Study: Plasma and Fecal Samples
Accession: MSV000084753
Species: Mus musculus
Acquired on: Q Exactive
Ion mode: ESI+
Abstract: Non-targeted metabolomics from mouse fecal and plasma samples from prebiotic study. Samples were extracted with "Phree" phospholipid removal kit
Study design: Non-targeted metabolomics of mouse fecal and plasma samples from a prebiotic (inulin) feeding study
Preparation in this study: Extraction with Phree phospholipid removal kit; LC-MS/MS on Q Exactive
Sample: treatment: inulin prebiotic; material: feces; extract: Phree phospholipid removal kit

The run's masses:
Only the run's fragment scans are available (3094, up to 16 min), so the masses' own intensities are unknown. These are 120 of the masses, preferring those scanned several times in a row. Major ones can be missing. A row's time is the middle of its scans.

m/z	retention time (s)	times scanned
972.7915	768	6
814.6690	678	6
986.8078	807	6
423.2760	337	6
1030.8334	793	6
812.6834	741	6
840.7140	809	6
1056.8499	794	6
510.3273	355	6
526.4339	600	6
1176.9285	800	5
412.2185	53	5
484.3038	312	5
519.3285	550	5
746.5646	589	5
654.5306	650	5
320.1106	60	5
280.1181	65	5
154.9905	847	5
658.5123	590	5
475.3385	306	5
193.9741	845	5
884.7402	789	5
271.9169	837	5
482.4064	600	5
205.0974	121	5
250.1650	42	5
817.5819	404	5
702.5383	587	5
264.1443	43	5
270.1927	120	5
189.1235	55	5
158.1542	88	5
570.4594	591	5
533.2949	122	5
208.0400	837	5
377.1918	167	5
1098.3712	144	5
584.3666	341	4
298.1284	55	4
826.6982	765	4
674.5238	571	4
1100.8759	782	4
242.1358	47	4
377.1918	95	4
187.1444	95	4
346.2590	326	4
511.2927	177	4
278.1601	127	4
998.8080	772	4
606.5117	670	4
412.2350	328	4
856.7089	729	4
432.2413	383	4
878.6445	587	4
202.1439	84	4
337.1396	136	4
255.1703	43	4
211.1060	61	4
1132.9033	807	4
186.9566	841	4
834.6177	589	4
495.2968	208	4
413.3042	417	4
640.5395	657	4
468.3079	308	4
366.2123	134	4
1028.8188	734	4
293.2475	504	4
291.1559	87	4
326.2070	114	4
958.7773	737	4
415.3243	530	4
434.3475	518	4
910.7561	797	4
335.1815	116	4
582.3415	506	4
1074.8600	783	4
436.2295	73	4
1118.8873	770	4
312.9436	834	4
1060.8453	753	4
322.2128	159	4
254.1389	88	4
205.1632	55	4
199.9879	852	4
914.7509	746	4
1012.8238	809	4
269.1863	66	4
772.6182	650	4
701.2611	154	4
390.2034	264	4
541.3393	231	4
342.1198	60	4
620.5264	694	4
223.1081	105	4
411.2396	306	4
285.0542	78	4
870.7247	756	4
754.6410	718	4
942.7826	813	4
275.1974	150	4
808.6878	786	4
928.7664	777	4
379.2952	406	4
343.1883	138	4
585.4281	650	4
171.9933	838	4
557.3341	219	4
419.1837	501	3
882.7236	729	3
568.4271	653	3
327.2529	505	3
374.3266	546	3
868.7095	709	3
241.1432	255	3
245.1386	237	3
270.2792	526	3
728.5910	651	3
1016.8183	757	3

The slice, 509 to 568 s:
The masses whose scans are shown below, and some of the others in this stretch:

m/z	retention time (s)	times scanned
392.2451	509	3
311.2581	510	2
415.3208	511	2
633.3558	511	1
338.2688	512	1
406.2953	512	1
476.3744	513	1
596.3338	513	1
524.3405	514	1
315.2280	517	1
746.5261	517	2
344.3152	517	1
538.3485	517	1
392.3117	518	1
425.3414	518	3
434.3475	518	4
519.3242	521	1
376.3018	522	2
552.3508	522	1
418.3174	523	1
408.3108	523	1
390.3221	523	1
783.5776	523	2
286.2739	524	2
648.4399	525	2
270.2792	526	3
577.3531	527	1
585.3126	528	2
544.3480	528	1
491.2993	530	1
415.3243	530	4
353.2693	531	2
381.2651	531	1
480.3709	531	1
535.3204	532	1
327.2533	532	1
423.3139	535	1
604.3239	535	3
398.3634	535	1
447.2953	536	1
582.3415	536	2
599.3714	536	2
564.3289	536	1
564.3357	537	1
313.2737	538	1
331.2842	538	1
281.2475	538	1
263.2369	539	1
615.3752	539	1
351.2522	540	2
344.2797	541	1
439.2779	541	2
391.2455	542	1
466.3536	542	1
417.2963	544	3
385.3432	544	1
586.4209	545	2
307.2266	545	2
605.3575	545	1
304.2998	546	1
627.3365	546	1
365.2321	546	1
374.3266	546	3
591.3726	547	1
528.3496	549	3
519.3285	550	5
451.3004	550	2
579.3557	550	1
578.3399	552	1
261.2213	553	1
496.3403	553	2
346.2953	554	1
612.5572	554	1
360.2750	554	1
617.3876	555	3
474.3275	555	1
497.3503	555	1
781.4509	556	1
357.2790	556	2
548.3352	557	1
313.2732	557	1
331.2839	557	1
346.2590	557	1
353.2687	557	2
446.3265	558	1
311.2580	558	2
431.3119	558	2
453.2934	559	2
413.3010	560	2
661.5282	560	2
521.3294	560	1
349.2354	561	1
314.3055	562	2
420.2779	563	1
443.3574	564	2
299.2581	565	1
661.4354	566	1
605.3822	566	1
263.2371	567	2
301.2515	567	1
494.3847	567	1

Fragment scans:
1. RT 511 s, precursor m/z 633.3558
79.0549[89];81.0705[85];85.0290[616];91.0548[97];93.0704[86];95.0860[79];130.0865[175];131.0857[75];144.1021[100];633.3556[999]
Small ions: 144.1021 C7H14NO2+, 131.0857 C10H11+, 130.0865 C6H12NO2+, 95.0860 C7H11+, 93.0704 C7H9+, 91.0548 C7H7+, 85.0290 C4H5O2+, 81.0705 C6H9+, 79.0549 C6H7+.

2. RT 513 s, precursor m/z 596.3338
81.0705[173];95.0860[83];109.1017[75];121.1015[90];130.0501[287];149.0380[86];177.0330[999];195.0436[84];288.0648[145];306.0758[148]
C30H50N3O7S+; most likely C30H49N3O7S as [M+H]+. No structure assigned. Estimated probability 0.81.
Peaks:
- 130.0501 C5H8NO3+
- 121.1015 C9H13+
- 109.1017 C8H13+
- 95.0860 C7H11+
- 81.0705 C6H9+
Candidates for C30H49N3O7S [M+H]+, with the chance of each:
- CC(C)=CCCC(C)=CCCC(C)=CCCC(C)=CCS(=O)CC(NC(=O)CCC(N)C(=O)O)C(=O)NCC(=O)O (in silico), p=0.19
- not listed, p=0.81

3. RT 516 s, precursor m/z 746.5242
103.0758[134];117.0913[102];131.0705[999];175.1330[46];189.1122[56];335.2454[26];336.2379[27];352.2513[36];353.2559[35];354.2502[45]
C36H76NO14+; most likely C36H72O14 as [M+NH4]+. No structure assigned. Estimated probability 0.74.
Peaks:
- 354.2502 C16H36NO7+
- 189.1122 C9H17O4+
- 175.1330 C9H19O3+
- 131.0705 C6H11O3+
- 117.0913 C6H13O2+
- 103.0758 C5H11O2+
Candidates for C36H72O14 [M+NH4]+, with the chance of each:
- CC(O)COC(C)COC(C)COC(C)COC(C)COC(C)COC(C)COC(C)COC(C)COC(C)COC(C)COC(C)C(=O)O (in silico), p=0.10
- CC(O)COC(C)COC(C)COC(C)COC(C)COC(C)COC(C)COC(C)COC(C)COC(C)COC(C)COCCC(=O)O, p=0.05
- not listed, p=0.85

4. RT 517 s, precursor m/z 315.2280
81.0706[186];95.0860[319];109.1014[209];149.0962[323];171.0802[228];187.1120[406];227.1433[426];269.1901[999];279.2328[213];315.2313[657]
C19H32NaO2+; most likely C19H32O2 as [M+Na]+. No structure assigned. Another ion of the same compound would help confirm this. Estimated probability 0.81.
Peaks:
- 315.2313 C19H32NaO2+ precursor
- 279.2328 C18H31O2+ (CHNa lost)
- 149.0962 C10H13O+ (C9H19NaO lost)
- 109.1014 C8H13+
- 95.0860 C7H11+
- 81.0706 C6H9+

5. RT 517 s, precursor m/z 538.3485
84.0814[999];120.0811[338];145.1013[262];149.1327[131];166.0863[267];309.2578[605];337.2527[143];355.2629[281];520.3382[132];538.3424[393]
Neutral losses: H2O to 520.3382. Formula candidates: C28H48N3O7+ 0.76. If right, neutral C28H47N3O7, [M+H]+. If C28H48N3O7+: assigned ions: 520.3382 C28H46N3O6+, 355.2629 C24H35O2+, 309.2578 C23H33+, 166.0863 C9H12NO2+, 149.1327 C11H17+, 145.1013 C11H13+, 120.0811 C8H10N+, 84.0814 C5H10N+.

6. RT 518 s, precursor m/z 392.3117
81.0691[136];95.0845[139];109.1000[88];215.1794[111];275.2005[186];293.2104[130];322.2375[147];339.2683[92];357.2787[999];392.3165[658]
Unknown.

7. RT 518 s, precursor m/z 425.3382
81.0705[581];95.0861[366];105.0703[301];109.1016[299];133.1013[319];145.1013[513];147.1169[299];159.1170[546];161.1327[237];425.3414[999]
Formula candidates: C24H45N2O4+ 0.66. If right, neutral C24H44N2O4, [M+H]+. If C24H45N2O4+: fragment formulas: 161.1327 C12H17+, 159.1170 C12H15+, 147.1169 C11H15+, 145.1013 C11H13+, 133.1013 C10H13+, 109.1016 C8H13+, 105.0703 C8H9+, 95.0861 C7H11+, 81.0705 C6H9+.

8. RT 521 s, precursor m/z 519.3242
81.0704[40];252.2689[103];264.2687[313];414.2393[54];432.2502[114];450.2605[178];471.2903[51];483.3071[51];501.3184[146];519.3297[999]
Small ions: 81.0704 C6H9+.

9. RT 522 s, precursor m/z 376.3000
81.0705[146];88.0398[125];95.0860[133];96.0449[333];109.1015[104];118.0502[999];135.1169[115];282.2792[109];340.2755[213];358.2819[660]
Small ions: 135.1169 C10H15+, 118.0502 C4H8NO3+, 109.1015 C8H13+, 96.0449 C5H6NO+, 95.0860 C7H11+, 88.0398 C3H6NO2+, 81.0705 C6H9+.

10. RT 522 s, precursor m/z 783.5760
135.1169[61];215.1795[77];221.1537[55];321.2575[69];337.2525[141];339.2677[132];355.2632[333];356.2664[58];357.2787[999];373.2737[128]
Ion formula probably C48H79O8+. Estimated probability 0.58.
Peaks:
- 373.2737 C24H37O3+
- 357.2787 C24H37O2+
- 355.2632 C24H35O2+
- 339.2677 C24H35O+
- 337.2525 C24H33O+
- 321.2575 C24H33+
- 221.1537 C14H21O2+
- 215.1795 C16H23+
- 135.1169 C10H15+
Candidates for C48H78O8 [M+H]+, with the chance of each:
- CC(CCC(=O)O)C1CCC2C3C(O)CC4CC(OC(=O)CCC(C)C5CCC6C7C(O)CC8CC(O)CCC8(C)C7CC(O)C56C)CCC4(C)C3CCC12C, p=0.08
- CC(CCC(=O)OC1CCC2(C)C(C1)CC(O)C1C2CC(O)C2(C)C(C(C)CCC(=O)O)CCC12)C1CCC2C3CCC4CC(O)CCC4(C)C3CC(O)C12C, p=0.03
- not listed, p=0.89

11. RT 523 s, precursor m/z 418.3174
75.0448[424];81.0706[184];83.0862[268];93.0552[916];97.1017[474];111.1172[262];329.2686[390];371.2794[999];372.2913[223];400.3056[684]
Formula candidates: C22H44NO6+ 0.86. If right, neutral C22H43NO6, [M+H]+. If C22H44NO6+: assigned product ions: 400.3056 C22H42NO5+, 371.2794 C21H39O5+, 329.2686 C19H37O4+, 111.1172 C8H15+, 97.1017 C7H13+, 93.0552 C3H9O3+, 83.0862 C6H11+, 81.0706 C6H9+, 75.0448 C3H7O2+.

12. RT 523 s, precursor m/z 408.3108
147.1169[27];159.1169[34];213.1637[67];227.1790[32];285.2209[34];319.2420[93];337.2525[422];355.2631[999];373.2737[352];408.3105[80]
C24H42NO4+; most likely C24H38O4 as [M+NH4]+. No structure assigned. Estimated probability 0.93. Class: Steroids and steroid derivatives.
Peaks:
- 408.3105 C24H42NO4+ precursor
- 373.2737 C24H37O3+ (H2O + NH3 lost)
- 355.2631 C24H35O2+ (2 H2O + NH3 lost)
- 337.2525 C24H33O+
- 319.2420 C24H31+
- 213.1637 C16H21+
Candidates for C24H38O4 [M+NH4]+, with the chance of each:
- 12alpha-hydroxy-3-oxo-5beta-cholan-24-oate, CC(CCC(=O)O)C1CCC2C3CCC4CC(=O)CCC4(C)C3CC(O)C12C, p=0.28
- 7alpha-hydroxy-3-oxo-5beta-cholan-24-oate, CC(CCC(=O)O)C1CCC2C3C(O)CC4CC(=O)CCC4(C)C3CCC12C, p=0.21
- CC(CCC(=O)O)C1CCC2C3CC(=O)C4CC(O)CCC4(C)C3CCC12C, p=0.03
- not listed, p=0.48

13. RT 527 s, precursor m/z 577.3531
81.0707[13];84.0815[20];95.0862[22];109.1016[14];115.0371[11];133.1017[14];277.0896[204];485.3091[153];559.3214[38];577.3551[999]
Small ions: 133.1017 C10H13+, 109.1016 C8H13+, 95.0862 C7H11+, 84.0815 C5H10N+, 81.0707 C6H9+.

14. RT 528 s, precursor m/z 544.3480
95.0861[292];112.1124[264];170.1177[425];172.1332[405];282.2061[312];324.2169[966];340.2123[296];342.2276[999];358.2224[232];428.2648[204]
C28H50NO9+; most likely C28H49NO9 as [M+H]+. No structure assigned. Estimated probability 0.82.
Peaks:
- 428.2648 C22H38NO7+ (C6H12O2 lost)
- 358.2224 C18H32NO6+ (C10H18O3 lost)
- 342.2276 C18H32NO5+
- 340.2123 C18H30NO5+
- 324.2169 C18H30NO4+
- 282.2061 C16H28NO3+
- 172.1332 C9H18NO2+
- 170.1177 C9H16NO2+
- 112.1124 C7H14N+
- 95.0861 C7H11+

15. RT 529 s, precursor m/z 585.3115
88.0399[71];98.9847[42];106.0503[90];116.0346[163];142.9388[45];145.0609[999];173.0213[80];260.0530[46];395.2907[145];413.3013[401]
Ion formula probably C25H50N2O11P+. This scan alone may not settle the call. Estimated probability 0.72.
Peaks:
- 413.3013 C22H41N2O5+ (C3H9O6P lost)
- 395.2907 C22H39N2O4+
- 260.0530 C6H15NO8P+
- 173.0213 C3H10O6P+
- 145.0609 C5H9N2O3+
- 116.0346 C4H6NO3+
- 106.0503 C3H8NO3+
- 98.9847 H4O4P+
- 88.0399 C3H6NO2+
Candidates for C25H49N2O11P [M+H]+, with the chance of each:
- CC(C)CCCCCCCCCCCC(O)CC(=O)NCC(=O)NC(COP(=O)(O)OCC(O)CO)C(=O)O (in silico), p=0.10
- not listed, p=0.90

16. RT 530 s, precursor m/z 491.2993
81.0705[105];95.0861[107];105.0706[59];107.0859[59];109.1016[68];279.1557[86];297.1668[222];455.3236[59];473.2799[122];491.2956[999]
Neutral losses: HCl to 455.3236. Small ions: 109.1016 C8H13+, 107.0859 C8H11+, 105.0706 C8H9+, 95.0861 C7H11+, 81.0705 C6H9+.

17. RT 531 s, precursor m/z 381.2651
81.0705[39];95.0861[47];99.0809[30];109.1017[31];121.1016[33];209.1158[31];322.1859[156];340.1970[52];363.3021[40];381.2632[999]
Ion formula probably C22H37O5+. The call may need more than this one scan. Estimated probability 0.58.
Peaks:
- 381.2632 C22H37O5+ precursor
- 121.1016 C9H13+
- 109.1017 C8H13+
- 99.0809 C6H11O+
- 95.0861 C7H11+
- 81.0705 C6H9+

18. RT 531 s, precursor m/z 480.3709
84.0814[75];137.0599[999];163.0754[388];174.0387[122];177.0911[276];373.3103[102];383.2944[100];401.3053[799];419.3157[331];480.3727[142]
Small ions: 84.0814 C5H10N+.

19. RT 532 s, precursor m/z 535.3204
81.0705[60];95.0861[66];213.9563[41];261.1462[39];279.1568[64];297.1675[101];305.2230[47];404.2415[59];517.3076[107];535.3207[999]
Small ions: 95.0861 C7H11+, 81.0705 C6H9+.

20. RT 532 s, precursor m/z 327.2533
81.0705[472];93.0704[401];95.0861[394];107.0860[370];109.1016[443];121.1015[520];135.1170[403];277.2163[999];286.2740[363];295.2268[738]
C19H35O4+; most likely C19H34O4 as [M+H]+. No structure assigned. Estimated probability 0.75.
Peaks:
- 295.2268 C18H31O3+ (CH4O lost)
- 277.2163 C18H29O2+
- 135.1170 C10H15+ (C9H20O4 lost)
- 121.1015 C9H13+
- 109.1016 C8H13+
- 107.0860 C8H11+
- 95.0861 C7H11+
- 93.0704 C7H9+
- 81.0705 C6H9+

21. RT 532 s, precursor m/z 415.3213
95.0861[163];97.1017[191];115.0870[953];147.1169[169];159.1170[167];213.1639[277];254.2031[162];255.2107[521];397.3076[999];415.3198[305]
Ion formula C27H43O3+; adduct and structure open. Estimated probability 1.00.
Peaks:
- 415.3198 C27H43O3+ precursor
- 255.2107 C19H27+ (C8H16O3 lost)
- 254.2031 C19H26+•
- 213.1639 C16H21+
- 159.1170 C12H15+
- 147.1169 C11H15+
- 97.1017 C7H13+
- 95.0861 C7H11+

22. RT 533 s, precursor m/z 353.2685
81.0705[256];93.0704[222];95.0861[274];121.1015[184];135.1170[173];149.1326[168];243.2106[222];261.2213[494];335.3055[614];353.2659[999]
Small ions: 149.1326 C11H17+, 135.1170 C10H15+, 121.1015 C9H13+, 95.0861 C7H11+, 93.0704 C7H9+, 81.0705 C6H9+.

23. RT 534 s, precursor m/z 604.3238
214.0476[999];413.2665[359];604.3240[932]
C34H47NNaO7+; most likely C34H47NO7 as [M+Na]+. No structure assigned. Estimated probability 0.83.
Peaks:
- 604.3240 C34H47NNaO7+ precursor
- 413.2665 C24H38NaO4+ (C10H9NO3 lost)
- 214.0476 C10H9NNaO3+
Candidates for C34H47NO7 [M+Na]+, with the chance of each:
- CC(CCC(=O)O)C1CCC2C3C(O)CC4CC(OC(=O)CC5C(=O)Nc6ccccc65)CCC4(C)C3CC(O)C12C (in silico), p=0.20
- not listed, p=0.80

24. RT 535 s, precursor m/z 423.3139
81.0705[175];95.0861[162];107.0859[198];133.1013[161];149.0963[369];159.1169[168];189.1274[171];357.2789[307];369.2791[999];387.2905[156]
Small ions: 159.1169 C12H15+, 149.0963 C10H13O+, 133.1013 C10H13+, 107.0859 C8H11+, 95.0861 C7H11+, 81.0705 C6H9+.

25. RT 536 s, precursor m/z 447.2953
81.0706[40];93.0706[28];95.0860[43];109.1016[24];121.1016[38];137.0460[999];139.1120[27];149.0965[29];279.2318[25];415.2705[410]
Neutral losses: CH4O to 415.2705. Small ions: 137.0460 C5H5N4O+.

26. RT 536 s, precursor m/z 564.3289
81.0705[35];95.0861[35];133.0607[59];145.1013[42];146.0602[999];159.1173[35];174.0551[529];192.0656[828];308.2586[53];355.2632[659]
C34H46NO6+; most likely C34H45NO6 as [M+H]+. No structure assigned. This scan alone may not settle the call. Estimated probability 0.70.
Peaks:
- 355.2632 C24H35O2+
- 308.2586 C19H34NO2+
- 192.0656 C10H10NO3+
- 174.0551 C10H8NO2+
- 146.0602 C9H8NO+
- 145.1013 C11H13+
Candidates for C34H45NO6 [M+H]+, with the chance of each:
- CC(CCC(=O)O)C1CCC2C3C(=O)CC4CC(OC(=O)CC5C(=O)Nc6ccccc65)CCC4(C)C3CCC12C (in silico), p=0.09
- CC(CCC(=O)O)C1CCC2C3CCC4CC(OC(=O)CC5C(=O)Nc6ccccc65)CCC4(C)C3CC(=O)C12C (in silico), p=0.03
- not listed, p=0.88

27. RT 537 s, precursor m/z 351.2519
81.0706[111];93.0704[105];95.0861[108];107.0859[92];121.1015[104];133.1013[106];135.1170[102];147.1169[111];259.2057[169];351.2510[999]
Formula candidates: C21H35O4+ 0.50. If right, neutral C21H34O4, [M+H]+. If C21H35O4+: fragment formulas: 259.2057 C18H27O+, 147.1169 C11H15+, 135.1170 C10H15+, 133.1013 C10H13+, 121.1015 C9H13+, 107.0859 C8H11+, 95.0861 C7H11+, 93.0704 C7H9+, 81.0706 C6H9+.

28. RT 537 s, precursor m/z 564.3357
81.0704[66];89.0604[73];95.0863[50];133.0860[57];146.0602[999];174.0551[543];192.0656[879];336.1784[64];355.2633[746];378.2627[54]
Small ions: 133.0860 C6H13O3+, 95.0863 C7H11+, 89.0604 C4H9O2+, 81.0704 C6H9+. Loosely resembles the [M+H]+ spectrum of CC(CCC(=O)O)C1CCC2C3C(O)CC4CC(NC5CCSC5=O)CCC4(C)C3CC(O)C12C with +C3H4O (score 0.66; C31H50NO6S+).

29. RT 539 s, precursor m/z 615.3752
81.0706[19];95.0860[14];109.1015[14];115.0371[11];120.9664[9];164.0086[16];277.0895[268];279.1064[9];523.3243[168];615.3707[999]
Ion formula probably C30H56NaO11+. Estimated probability 0.50.
Peaks:
- 615.3707 C30H56NaO11+ precursor
- 523.3243 C27H48NaO8+ (C3H8O3 lost)
- 277.0895 C9H18NaO8+
- 115.0371 C3H8NaO3+
- 109.1015 C8H13+
- 95.0860 C7H11+
- 81.0706 C6H9+

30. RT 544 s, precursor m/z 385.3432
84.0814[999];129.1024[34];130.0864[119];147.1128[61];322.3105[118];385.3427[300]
C22H45N2O3+; most likely C22H44N2O3 as [M+H]+. No structure assigned. Estimated probability 0.99. Class: Carboxylic acids and derivatives.
Peaks:
- 385.3427 C22H45N2O3+ precursor
- 322.3105 C21H40NO+ (CH5NO2 lost)
- 147.1128 C6H15N2O2+
- 130.0864 C6H12NO2+
- 84.0814 C5H10N+
Candidates for C22H44N2O3 [M+H]+, with the chance of each:
- 2-amino-6-(hexadecanoylamino)hexanoic acid, CCCCCCCCCCCCCCCC(=O)NCCCCC(N)C(=O)O, p=0.18
- Lys-C16:0, CCCCCCCCCCCCCCCC(=O)NC(CCCCN)C(=O)O, p=0.12
- not listed, p=0.70

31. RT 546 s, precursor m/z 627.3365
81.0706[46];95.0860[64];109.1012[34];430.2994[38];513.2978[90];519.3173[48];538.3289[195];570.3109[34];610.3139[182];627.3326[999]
Small ions: 109.1012 C8H13+, 95.0860 C7H11+, 81.0706 C6H9+. Formula candidates: C33H47N4O8+ 0.23.

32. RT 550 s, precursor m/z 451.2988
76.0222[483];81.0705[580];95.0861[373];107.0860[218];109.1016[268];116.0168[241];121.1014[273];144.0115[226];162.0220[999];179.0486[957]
Ion formula probably C25H43N2O3S+. Estimated probability 0.79.
Peaks:
- 162.0220 C5H8NO3S+
- 144.0115 C5H6NO2S+
- 121.1014 C9H13+
- 116.0168 C4H6NOS+
- 109.1016 C8H13+
- 107.0860 C8H11+
- 95.0861 C7H11+
- 81.0705 C6H9+
- 76.0222 C2H6NS+

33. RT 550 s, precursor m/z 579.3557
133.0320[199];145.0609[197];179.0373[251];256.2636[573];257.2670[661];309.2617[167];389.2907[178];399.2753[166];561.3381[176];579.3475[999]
Small ions: 145.0609 C5H9N2O3+.

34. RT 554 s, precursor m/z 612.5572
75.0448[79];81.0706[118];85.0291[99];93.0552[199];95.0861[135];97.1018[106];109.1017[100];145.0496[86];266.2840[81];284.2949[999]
Ion formula probably C37H74NO5+. Estimated probability 0.70.
Peaks:
- 284.2949 C18H38NO+
- 266.2840 C18H36N+
- 145.0496 C6H9O4+
- 109.1017 C8H13+
- 97.1018 C7H13+
- 95.0861 C7H11+
- 93.0552 C3H9O3+
- 85.0291 C4H5O2+
- 81.0706 C6H9+
- 75.0448 C3H7O2+

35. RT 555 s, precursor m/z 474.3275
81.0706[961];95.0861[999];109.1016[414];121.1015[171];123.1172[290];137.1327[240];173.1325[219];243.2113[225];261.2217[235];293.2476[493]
Small ions: 173.1325 C13H17+, 137.1327 C10H17+, 123.1172 C9H15+, 121.1015 C9H13+, 109.1016 C8H13+, 95.0861 C7H11+, 81.0706 C6H9+.

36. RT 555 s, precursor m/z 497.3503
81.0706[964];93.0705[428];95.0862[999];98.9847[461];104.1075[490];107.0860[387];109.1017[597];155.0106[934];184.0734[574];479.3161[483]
Small ions: 109.1017 C8H13+, 107.0860 C8H11+, 104.1075 C5H14NO+, 95.0862 C7H11+, 93.0705 C7H9+, 81.0706 C6H9+.

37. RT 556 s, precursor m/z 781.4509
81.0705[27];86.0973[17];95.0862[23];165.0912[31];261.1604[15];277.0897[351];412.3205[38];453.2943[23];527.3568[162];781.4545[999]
Small ions: 95.0862 C7H11+, 81.0705 C6H9+.

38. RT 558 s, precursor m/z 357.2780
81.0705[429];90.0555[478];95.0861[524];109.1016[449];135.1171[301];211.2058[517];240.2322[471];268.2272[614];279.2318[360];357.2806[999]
Ion formula probably C24H37O2+. Estimated probability 0.88.
Peaks:
- 357.2806 C24H37O2+ precursor
- 279.2318 C18H31O2+ (C6H6 lost)
- 211.2058 C14H27O+ (C10H10O lost)
- 135.1171 C10H15+
- 109.1016 C8H13+
- 95.0861 C7H11+
- 81.0705 C6H9+

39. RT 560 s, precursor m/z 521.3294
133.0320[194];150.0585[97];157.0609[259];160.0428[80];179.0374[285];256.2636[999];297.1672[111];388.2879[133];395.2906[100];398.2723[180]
Small ions: 157.0609 C6H9N2O3+.

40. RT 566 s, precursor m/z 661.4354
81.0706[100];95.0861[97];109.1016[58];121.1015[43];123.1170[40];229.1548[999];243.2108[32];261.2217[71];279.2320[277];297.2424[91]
Small ions: 109.1016 C8H13+, 95.0861 C7H11+, 81.0706 C6H9+. Formula candidates: C44H57N2O3+ 0.10.

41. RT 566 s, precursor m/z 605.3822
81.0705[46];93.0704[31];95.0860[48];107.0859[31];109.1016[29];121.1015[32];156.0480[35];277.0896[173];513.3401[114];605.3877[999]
Small ions: 121.1015 C9H13+, 109.1016 C8H13+, 107.0859 C8H11+, 95.0860 C7H11+, 93.0704 C7H9+, 81.0705 C6H9+.

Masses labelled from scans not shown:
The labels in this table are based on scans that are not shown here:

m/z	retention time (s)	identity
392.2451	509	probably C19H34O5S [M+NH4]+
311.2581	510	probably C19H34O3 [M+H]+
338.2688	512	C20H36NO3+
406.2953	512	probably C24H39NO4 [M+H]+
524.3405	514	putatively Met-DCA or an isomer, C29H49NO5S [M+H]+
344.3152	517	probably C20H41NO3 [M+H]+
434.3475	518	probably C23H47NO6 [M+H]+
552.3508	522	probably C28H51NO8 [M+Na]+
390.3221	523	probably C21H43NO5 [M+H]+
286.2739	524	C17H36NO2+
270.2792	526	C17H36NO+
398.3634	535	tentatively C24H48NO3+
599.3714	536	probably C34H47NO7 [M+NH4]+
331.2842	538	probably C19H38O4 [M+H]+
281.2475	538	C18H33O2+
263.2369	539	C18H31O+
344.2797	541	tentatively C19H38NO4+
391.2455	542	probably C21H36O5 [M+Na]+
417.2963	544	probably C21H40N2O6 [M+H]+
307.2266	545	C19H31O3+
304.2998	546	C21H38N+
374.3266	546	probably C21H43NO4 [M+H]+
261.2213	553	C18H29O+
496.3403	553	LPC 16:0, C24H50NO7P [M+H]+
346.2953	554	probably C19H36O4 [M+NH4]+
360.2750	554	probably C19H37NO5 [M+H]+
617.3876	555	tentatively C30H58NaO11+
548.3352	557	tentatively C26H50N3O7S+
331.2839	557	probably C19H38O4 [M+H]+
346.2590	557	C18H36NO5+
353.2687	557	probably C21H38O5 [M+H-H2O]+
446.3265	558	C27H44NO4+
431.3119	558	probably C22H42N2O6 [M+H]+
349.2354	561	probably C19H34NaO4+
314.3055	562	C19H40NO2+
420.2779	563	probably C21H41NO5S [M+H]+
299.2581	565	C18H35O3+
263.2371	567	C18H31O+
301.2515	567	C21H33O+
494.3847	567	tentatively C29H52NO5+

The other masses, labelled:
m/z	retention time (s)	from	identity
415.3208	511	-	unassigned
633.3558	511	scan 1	unassigned
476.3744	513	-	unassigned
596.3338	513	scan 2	probably C30H49N3O7S [M+H]+
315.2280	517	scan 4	probably C19H32O2 [M+Na]+
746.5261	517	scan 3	probably C36H72O14 [M+NH4]+
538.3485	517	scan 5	unassigned
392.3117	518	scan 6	unassigned
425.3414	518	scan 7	unassigned
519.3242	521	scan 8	unassigned
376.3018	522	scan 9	unassigned
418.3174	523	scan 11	unassigned
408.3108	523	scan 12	probably C24H38O4 [M+NH4]+
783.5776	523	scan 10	tentatively C48H79O8+
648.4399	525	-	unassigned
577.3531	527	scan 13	unassigned
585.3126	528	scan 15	tentatively C25H50N2O11P+
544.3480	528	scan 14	probably C28H49NO9 [M+H]+
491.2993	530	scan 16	unassigned
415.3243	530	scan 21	C27H43O3+
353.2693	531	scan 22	unassigned
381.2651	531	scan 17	tentatively C22H37O5+
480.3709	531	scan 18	unassigned
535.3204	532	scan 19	unassigned
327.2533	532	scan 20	probably C19H34O4 [M+H]+
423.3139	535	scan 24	unassigned
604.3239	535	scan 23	probably C34H47NO7 [M+Na]+
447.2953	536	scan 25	unassigned
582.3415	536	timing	probably [M+H]+ of the molecule that gives 604.3239 (C34H47NO7)
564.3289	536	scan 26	probably C34H45NO6 [M+H]+
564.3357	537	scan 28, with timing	probably [M+H-H2O]+ of the molecule that gives 599.3714 (C34H47NO7)
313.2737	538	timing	probably [M+H-H2O]+ of the molecule that gives 331.2842 (C19H38O4)
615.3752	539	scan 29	tentatively C30H56NaO11+
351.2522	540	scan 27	unassigned
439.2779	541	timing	probably [M+Na]+ of the molecule that gives 417.2963 (C21H40N2O6)
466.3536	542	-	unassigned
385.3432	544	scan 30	probably C22H44N2O3 [M+H]+
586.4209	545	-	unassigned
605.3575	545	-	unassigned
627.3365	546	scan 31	unassigned
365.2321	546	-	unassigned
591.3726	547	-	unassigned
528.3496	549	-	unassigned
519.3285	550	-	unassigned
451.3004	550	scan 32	tentatively C25H43N2O3S+
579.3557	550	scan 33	unassigned
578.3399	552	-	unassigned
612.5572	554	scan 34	tentatively C37H74NO5+
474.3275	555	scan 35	unassigned
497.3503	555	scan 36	unassigned
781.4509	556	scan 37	unassigned
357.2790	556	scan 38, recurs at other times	tentatively C24H37O2+ (perhaps background, or a peak's tail)
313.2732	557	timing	probably [M+H-H2O]+ of the molecule that gives 331.2839 (C19H38O4)
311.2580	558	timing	probably [M+H-H2O]+ of the molecule that gives 346.2953 (C19H36O4)
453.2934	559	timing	probably [M+Na]+ of the molecule that gives 431.3119 (C22H42N2O6)
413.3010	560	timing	probably [M+H-H2O]+ of the molecule that gives 431.3119 (C22H42N2O6)
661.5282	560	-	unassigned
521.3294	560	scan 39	unassigned
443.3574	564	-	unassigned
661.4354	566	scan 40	unassigned
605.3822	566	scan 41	unassigned

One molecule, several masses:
- At 535 s, 2 masses probably come from one molecule, C34H47NO7: 604.3239 [M+Na]+ and 582.3415 [M+H]+.
- At 536 s, 2 masses probably come from one molecule, C34H47NO7: 599.3714 [M+NH4]+ and 564.3357 [M+H-H2O]+.
- At 538 s, 2 masses probably come from one molecule, C19H38O4: 331.2842 [M+H]+ and 313.2737 [M+H-H2O]+.
- At 544 s, 2 masses probably come from one molecule, C21H40N2O6: 417.2963 [M+H]+ and 439.2779 [M+Na]+.
- At 554 s, 2 masses probably come from one molecule, C19H36O4: 346.2953 [M+NH4]+ and 311.2580 [M+H-H2O]+.
- At 557 s, 2 masses probably come from one molecule, C19H38O4: 331.2839 [M+H]+ and 313.2732 [M+H-H2O]+.
- At 558 s, 3 masses probably come from one molecule, C22H42N2O6: 431.3119 [M+H]+, 453.2934 [M+Na]+ and 413.3010 [M+H-H2O]+.